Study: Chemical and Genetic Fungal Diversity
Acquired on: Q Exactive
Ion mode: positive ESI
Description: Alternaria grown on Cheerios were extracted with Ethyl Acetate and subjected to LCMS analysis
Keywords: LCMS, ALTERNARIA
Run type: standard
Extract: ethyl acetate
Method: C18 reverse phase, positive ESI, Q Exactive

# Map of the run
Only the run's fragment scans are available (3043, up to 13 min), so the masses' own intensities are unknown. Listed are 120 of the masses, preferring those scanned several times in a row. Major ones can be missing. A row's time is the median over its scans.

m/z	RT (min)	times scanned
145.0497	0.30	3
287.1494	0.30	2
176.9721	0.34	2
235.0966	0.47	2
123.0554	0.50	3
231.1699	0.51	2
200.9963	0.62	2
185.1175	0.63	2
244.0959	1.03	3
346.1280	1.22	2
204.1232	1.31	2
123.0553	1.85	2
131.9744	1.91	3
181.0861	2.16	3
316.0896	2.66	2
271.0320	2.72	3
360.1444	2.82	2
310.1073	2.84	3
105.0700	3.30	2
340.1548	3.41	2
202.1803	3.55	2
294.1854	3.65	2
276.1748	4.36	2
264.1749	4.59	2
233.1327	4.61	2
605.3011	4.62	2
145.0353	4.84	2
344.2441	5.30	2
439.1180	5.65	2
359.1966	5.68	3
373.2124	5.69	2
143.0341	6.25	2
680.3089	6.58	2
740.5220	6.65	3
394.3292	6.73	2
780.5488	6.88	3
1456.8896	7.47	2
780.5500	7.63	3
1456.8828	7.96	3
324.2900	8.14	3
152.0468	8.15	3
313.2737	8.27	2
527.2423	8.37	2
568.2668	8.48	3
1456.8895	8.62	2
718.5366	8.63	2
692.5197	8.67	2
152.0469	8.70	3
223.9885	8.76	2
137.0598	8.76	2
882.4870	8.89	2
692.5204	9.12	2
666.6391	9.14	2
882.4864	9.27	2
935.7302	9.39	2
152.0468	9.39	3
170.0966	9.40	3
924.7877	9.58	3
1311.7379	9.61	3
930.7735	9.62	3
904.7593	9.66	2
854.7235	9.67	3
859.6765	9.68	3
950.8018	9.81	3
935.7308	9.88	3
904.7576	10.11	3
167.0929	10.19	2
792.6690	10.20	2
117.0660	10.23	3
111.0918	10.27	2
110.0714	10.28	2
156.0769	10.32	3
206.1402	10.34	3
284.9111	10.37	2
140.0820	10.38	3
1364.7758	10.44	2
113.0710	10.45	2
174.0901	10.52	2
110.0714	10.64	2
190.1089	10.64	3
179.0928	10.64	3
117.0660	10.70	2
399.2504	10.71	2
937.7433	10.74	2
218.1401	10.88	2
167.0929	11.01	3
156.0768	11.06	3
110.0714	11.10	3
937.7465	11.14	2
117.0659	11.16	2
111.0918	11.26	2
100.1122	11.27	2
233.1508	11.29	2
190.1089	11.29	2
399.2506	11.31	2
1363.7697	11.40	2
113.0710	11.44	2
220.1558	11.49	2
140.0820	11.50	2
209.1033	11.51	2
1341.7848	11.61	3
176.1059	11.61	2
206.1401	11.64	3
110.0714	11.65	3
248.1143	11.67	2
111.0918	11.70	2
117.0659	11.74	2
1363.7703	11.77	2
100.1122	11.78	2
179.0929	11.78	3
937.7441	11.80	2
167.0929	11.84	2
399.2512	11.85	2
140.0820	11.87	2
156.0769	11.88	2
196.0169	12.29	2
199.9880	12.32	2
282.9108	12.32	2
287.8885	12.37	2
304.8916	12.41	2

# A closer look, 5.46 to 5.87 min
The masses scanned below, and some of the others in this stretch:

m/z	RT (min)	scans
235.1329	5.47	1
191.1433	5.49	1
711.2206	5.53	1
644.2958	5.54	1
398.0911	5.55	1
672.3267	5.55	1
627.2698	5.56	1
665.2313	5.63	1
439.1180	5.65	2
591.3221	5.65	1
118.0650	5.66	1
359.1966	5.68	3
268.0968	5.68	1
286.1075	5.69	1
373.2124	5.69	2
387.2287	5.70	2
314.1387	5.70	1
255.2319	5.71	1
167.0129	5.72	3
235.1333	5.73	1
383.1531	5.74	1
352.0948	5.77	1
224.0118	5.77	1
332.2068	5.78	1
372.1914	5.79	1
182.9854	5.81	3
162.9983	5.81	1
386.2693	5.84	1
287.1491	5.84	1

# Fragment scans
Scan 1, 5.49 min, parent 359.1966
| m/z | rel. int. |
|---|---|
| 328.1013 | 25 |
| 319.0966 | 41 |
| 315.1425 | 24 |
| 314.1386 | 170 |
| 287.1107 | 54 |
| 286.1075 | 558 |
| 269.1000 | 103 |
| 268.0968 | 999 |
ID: Ion formula probably C20H27N2O4+. Much of the strong signal is not assigned to this ion.

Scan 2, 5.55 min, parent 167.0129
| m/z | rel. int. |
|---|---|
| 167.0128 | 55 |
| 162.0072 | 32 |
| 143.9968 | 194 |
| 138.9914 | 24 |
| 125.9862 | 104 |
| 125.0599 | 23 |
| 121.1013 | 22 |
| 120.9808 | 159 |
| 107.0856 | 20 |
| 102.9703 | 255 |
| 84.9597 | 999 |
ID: Reads as inorganic or metal-containing ion.

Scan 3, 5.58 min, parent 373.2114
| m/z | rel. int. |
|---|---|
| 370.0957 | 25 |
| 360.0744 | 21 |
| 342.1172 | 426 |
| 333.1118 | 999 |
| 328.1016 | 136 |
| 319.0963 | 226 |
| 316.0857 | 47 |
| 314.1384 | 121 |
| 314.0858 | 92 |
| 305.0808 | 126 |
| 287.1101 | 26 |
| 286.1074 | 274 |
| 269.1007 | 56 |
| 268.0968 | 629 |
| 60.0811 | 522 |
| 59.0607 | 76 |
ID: Precursor loses C3H9N to 314.1384. By mass alone: 60.0811 C3H10N+, 59.0607 C2H7N2+.

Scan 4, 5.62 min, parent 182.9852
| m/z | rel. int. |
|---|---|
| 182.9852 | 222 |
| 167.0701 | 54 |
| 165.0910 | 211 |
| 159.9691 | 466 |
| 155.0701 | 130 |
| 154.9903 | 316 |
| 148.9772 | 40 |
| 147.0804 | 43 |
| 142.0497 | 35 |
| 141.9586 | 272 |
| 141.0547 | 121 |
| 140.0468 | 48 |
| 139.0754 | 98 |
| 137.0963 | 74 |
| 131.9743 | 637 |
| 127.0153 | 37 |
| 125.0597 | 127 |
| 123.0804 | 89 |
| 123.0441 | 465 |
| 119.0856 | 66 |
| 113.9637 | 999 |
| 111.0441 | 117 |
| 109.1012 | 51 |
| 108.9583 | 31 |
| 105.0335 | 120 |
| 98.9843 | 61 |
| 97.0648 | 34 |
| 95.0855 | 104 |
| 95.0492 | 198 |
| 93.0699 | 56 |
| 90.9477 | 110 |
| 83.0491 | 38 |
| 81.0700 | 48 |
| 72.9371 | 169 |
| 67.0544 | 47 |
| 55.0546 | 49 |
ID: Reads as iron adduct ion (FeC5H7N2O2+).

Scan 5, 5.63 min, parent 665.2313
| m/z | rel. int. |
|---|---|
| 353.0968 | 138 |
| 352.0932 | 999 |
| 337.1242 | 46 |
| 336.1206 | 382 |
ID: Formula candidates: C32H38N2NaO12+, score 0.22.

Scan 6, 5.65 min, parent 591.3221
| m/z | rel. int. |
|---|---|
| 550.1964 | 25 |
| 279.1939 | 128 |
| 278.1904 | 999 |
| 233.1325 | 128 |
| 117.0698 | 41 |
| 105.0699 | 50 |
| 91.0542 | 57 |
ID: Ion formula probably C38H43N2O4+. A better scan would help confirm this.
Assigned peaks:
- 91.0542 C7H7+
- 105.0699 C8H9+
- 117.0698 C9H9+
- 233.1325 C18H17+
- 278.1904 C20H24N+

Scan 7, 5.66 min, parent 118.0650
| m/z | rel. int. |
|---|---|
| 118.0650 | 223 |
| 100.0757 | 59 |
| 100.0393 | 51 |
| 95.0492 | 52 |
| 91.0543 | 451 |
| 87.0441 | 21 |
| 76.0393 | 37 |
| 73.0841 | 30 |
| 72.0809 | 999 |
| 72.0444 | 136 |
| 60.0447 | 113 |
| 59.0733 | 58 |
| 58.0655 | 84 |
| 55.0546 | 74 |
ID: Ion formula probably C8H8N+.

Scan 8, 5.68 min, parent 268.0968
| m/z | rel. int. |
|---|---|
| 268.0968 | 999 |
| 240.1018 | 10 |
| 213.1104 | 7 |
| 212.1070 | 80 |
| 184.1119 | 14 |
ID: The ion is C16H14NO3+.
Assigned peaks:
- 184.1119 C13H14N+
- 212.1070 C14H14NO+
- 240.1018 C15H14NO2+
- 268.0968 C16H14NO3+ precursor

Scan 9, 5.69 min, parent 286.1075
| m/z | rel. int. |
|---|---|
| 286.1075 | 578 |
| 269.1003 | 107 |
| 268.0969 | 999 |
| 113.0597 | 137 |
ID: C16H16NO4+; most likely C16H15NO4 as [M+H]+. No structure assigned.
Assigned peaks:
- 113.0597 C6H9O2+
- 268.0969 C16H14NO3+
- 286.1075 C16H16NO4+ precursor
Ranked candidates for C16H15NO4 [M+H]+:
- Coumarin 343, O=C(O)c1cc2cc3c4c(c2oc1=O)CCCN4CCC3: 41%
- something else: 59%

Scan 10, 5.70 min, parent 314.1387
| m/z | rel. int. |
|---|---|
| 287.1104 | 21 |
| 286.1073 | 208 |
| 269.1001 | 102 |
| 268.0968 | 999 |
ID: [M+H]+ of C18H19NO4; best candidate, uncertain: Coumarin 314, CCOC(=O)c1cc2cc3c4c(c2oc1=O)CCCN4CCC3.
Assigned peaks:
- 268.0968 C16H14NO3+
- 286.1073 C16H16NO4+
Ranked candidates for C18H19NO4 [M+H]+:
- Coumarin 314, CCOC(=O)c1cc2cc3c4c(c2oc1=O)CCCN4CCC3: 60%
- something else: 40%

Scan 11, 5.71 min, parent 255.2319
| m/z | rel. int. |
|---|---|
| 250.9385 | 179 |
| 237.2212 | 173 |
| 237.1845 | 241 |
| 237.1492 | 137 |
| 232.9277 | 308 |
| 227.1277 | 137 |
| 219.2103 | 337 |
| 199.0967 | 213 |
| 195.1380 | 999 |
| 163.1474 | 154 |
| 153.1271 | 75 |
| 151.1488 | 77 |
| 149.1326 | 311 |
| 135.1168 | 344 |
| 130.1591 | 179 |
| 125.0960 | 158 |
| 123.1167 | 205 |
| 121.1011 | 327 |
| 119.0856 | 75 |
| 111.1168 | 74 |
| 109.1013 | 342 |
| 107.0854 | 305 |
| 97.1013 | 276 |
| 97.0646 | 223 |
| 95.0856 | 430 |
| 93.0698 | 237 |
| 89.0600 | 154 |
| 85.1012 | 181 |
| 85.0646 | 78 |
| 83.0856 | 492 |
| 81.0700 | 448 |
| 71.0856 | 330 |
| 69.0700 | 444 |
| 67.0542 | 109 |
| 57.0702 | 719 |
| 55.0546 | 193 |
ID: The ion is C16H31O2+.
Assigned peaks:
- 55.0546 C4H7+
- 57.0702 C4H9+
- 67.0542 C5H7+
- 69.0700 C5H9+
- 71.0856 C5H11+
- 81.0700 C6H9+
- 83.0856 C6H11+
- 85.0646 C5H9O+
- 85.1012 C6H13+
- 93.0698 C7H9+
- 95.0856 C7H11+
- 97.0646 C6H9O+
- 97.1013 C7H13+
- 107.0854 C8H11+
- 109.1013 C8H13+
- 111.1168 C8H15+
- 119.0856 C9H11+
- 121.1011 C9H13+
- 123.1167 C9H15+
- 125.0960 C8H13O+
- 135.1168 C10H15+
- 151.1488 C11H19+
- 153.1271 C10H17O+
- 219.2103 C16H27+
- 237.2212 C16H29O+

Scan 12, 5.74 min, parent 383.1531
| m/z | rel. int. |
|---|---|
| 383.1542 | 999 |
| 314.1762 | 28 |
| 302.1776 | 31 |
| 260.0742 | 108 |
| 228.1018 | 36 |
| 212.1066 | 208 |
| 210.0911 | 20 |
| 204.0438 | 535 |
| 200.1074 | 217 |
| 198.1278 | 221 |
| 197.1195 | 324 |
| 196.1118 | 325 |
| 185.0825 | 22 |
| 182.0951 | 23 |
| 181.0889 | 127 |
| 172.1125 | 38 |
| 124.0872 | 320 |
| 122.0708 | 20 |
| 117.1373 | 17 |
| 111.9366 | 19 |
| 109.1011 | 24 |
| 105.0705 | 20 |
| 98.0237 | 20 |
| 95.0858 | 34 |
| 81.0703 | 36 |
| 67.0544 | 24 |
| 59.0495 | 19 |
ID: C20H23N4O2S+; most likely C20H22N4O2S as [M+H]+. No structure assigned.
Assigned peaks:
- 67.0544 C5H7+
- 81.0703 C6H9+
- 95.0858 C7H11+
- 109.1011 C8H13+
- 124.0872 C6H10N3+
- 172.1125 C12H14N+
- 185.0825 C10H9N4+
- 197.1195 C14H15N+•
- 198.1278 C14H16N+
- 200.1074 C13H14NO+
- 212.1066 C14H14NO+
- 228.1018 C14H14NO2+
- 260.0742 C14H14NO2S+
- 383.1542 C20H23N4O2S+ precursor

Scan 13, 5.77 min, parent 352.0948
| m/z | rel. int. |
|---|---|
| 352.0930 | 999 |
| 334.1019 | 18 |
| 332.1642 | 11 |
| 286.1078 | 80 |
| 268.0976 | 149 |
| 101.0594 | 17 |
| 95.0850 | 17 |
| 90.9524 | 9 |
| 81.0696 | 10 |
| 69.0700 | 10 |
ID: Likely Coumarin 314, CCOC(=O)c1cc2cc3c4c(c2oc1=O)CCCN4CCC3 (C18H19NO4, [M+K]+). Likely class: Coumarins and derivatives. This ion alone may not settle the call.
Assigned peaks:
- 69.0700 C5H9+
- 81.0696 C6H9+
- 95.0850 C7H11+
- 101.0594 C5H9O2+
- 268.0976 C16H14NO3+
- 286.1078 C16H16NO4+
- 352.0930 C18H19KNO4+ precursor

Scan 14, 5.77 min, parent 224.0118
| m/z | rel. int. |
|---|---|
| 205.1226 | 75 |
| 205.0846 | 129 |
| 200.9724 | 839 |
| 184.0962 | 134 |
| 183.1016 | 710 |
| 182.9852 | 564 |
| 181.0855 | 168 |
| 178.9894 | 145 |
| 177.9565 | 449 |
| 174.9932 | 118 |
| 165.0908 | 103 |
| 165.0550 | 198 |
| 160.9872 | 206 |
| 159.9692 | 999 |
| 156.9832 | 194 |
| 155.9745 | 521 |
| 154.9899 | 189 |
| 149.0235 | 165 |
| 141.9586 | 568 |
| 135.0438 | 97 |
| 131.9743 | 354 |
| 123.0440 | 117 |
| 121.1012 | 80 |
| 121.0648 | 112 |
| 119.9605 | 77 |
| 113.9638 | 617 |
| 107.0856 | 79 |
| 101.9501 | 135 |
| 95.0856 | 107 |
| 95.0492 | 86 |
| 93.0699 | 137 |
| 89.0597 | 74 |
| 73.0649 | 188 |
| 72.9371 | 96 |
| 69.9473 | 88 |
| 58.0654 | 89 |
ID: Reads as iron adduct ion (FeC7H10N3O2+). A better scan would help confirm this.

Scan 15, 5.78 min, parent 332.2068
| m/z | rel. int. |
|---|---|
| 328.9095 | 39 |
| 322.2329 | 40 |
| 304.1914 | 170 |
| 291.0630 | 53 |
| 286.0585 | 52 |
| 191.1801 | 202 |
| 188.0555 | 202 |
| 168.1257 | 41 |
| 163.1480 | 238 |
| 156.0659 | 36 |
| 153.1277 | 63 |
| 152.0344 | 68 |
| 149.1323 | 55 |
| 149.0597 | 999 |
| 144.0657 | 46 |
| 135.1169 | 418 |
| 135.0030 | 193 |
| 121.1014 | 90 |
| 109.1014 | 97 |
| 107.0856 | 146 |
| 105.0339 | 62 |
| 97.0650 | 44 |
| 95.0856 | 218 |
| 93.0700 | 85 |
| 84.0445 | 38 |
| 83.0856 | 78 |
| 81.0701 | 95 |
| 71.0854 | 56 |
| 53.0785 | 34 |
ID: Formula candidates: C16H30NO6+, score 0.70. Assuming C16H30NO6+: assigned ions: 191.1801 C14H23+, 188.0555 C7H10NO5+, 163.1480 C12H19+, 153.1277 C10H17O+, 152.0344 C7H6NO3+, 149.1323 C11H17+, 149.0597 C9H9O2+, 144.0657 C6H10NO3+, 135.1169 C10H15+, 121.1014 C9H13+, 109.1014 C8H13+, 107.0856 C8H11+, 105.0339 C7H5O+, 97.0650 C6H9O+, 95.0856 C7H11+, 93.0700 C7H9+, 83.0856 C6H11+, 81.0701 C6H9+, 71.0854 C5H11+.

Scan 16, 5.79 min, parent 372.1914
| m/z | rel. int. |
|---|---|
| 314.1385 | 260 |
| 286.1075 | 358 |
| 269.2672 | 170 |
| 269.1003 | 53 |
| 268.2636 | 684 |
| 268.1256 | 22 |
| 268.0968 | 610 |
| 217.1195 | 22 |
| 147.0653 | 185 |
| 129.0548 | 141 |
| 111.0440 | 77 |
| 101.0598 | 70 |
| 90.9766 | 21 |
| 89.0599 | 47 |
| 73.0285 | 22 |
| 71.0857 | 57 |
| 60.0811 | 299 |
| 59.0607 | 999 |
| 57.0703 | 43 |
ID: By mass alone: 147.0653 C6H11O4+, 129.0548 C6H9O3+, 111.0440 C6H7O2+, 101.0598 C5H9O2+, 71.0857 C5H11+, 60.0811 C3H10N+, 59.0607 C2H7N2+.

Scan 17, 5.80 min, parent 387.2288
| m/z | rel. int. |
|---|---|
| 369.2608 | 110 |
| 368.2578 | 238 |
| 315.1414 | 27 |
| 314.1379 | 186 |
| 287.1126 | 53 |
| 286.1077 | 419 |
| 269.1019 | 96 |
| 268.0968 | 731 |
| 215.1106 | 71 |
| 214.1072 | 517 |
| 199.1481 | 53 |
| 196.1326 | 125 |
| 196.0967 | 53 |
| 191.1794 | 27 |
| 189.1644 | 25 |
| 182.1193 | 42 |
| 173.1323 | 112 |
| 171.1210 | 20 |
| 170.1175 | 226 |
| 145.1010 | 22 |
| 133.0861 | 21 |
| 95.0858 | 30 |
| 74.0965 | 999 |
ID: C22H31N2O4+; most likely C22H30N2O4 as [M+H]+. No structure assigned.
Assigned peaks:
- 74.0965 C4H12N+
- 170.1175 C9H16NO2+
- 173.1323 C13H17+
- 196.0967 C10H14NO3+
- 196.1326 C11H18NO2+
- 199.1481 C15H19+
- 214.1072 C10H16NO4+
- 286.1077 C16H16NO4+
- 314.1379 C18H20NO4+

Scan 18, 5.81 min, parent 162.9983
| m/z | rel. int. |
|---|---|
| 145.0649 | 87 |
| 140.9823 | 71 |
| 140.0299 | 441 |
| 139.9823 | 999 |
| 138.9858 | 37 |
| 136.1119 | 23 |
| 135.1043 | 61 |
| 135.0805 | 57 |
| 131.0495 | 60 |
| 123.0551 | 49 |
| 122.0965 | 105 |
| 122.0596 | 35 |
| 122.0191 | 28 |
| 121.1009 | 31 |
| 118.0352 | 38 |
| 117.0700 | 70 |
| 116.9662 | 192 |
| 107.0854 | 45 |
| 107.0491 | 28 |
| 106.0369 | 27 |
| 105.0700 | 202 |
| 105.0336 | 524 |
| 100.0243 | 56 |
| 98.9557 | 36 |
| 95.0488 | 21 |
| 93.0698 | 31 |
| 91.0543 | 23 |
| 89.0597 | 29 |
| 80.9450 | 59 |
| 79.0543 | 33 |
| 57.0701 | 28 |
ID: No confident match or formula.

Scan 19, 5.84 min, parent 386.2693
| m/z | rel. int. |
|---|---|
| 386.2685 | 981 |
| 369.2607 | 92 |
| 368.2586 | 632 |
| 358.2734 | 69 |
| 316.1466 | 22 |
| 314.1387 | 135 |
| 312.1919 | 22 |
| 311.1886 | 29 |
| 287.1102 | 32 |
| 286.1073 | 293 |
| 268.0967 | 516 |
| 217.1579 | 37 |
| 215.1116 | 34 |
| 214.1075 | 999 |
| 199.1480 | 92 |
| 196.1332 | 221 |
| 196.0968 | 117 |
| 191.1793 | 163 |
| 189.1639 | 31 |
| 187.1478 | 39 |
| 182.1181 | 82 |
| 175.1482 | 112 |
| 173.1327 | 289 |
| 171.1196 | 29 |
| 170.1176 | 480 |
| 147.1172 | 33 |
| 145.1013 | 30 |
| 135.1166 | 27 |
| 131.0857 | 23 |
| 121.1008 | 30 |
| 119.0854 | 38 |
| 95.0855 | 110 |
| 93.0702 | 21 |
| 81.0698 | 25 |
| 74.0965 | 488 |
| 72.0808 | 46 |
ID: C24H36NO3+; most likely C24H35NO3 as [M+H]+. No structure assigned.
Assigned peaks:
- 72.0808 C4H10N+
- 74.0965 C4H12N+
- 95.0855 C7H11+
- 170.1176 C9H16NO2+
- 173.1327 C13H17+
- 175.1482 C13H19+
- 182.1181 C10H16NO2+
- 191.1793 C14H23+
- 196.0968 C10H14NO3+
- 196.1332 C11H18NO2+
- 199.1480 C15H19+
- 358.2734 C23H36NO2+
- 368.2586 C24H34NO2+
- 386.2685 C24H36NO3+ precursor

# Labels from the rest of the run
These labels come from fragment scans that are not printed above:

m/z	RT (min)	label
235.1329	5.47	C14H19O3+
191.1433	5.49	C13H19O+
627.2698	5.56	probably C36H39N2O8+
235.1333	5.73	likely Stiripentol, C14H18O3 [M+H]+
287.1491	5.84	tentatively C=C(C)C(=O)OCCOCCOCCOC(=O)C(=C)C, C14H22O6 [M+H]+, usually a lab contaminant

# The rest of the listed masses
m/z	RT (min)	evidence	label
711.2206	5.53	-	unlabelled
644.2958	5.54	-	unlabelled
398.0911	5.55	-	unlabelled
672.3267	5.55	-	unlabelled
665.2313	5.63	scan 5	unlabelled
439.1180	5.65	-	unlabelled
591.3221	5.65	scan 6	tentatively C38H43N2O4+
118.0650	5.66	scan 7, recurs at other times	tentatively C8H8N+ (perhaps background, or a peak's tail)
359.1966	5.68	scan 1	tentatively C20H27N2O4+ (the spectrum may be mixed)
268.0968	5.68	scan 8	C16H14NO3+
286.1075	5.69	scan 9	probably C16H15NO4 [M+H]+
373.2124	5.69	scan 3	unlabelled
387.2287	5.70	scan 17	probably C22H30N2O4 [M+H]+
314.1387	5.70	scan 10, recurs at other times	tentatively Coumarin 314, C18H19NO4 [M+H]+, usually a lab contaminant (perhaps background, or a peak's tail)
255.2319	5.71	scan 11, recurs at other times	C16H31O2+ (perhaps background, or a peak's tail)
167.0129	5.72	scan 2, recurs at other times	probably an inorganic or metal-containing ion (perhaps background, or a peak's tail)
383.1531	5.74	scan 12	probably C20H22N4O2S [M+H]+
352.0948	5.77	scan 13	likely Coumarin 314, C18H19NO4 [M+K]+, usually a lab contaminant
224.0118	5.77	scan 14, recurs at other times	probably an iron adduct ion (perhaps background, or a peak's tail)
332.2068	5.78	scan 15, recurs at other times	unlabelled (perhaps background, or a peak's tail)
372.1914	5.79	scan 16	unlabelled
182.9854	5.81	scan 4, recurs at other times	probably an iron adduct ion (perhaps background, or a peak's tail)
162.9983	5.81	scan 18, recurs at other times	unlabelled (perhaps background, or a peak's tail)
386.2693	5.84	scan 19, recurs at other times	probably C24H35NO3 [M+H]+ (perhaps background, or a peak's tail)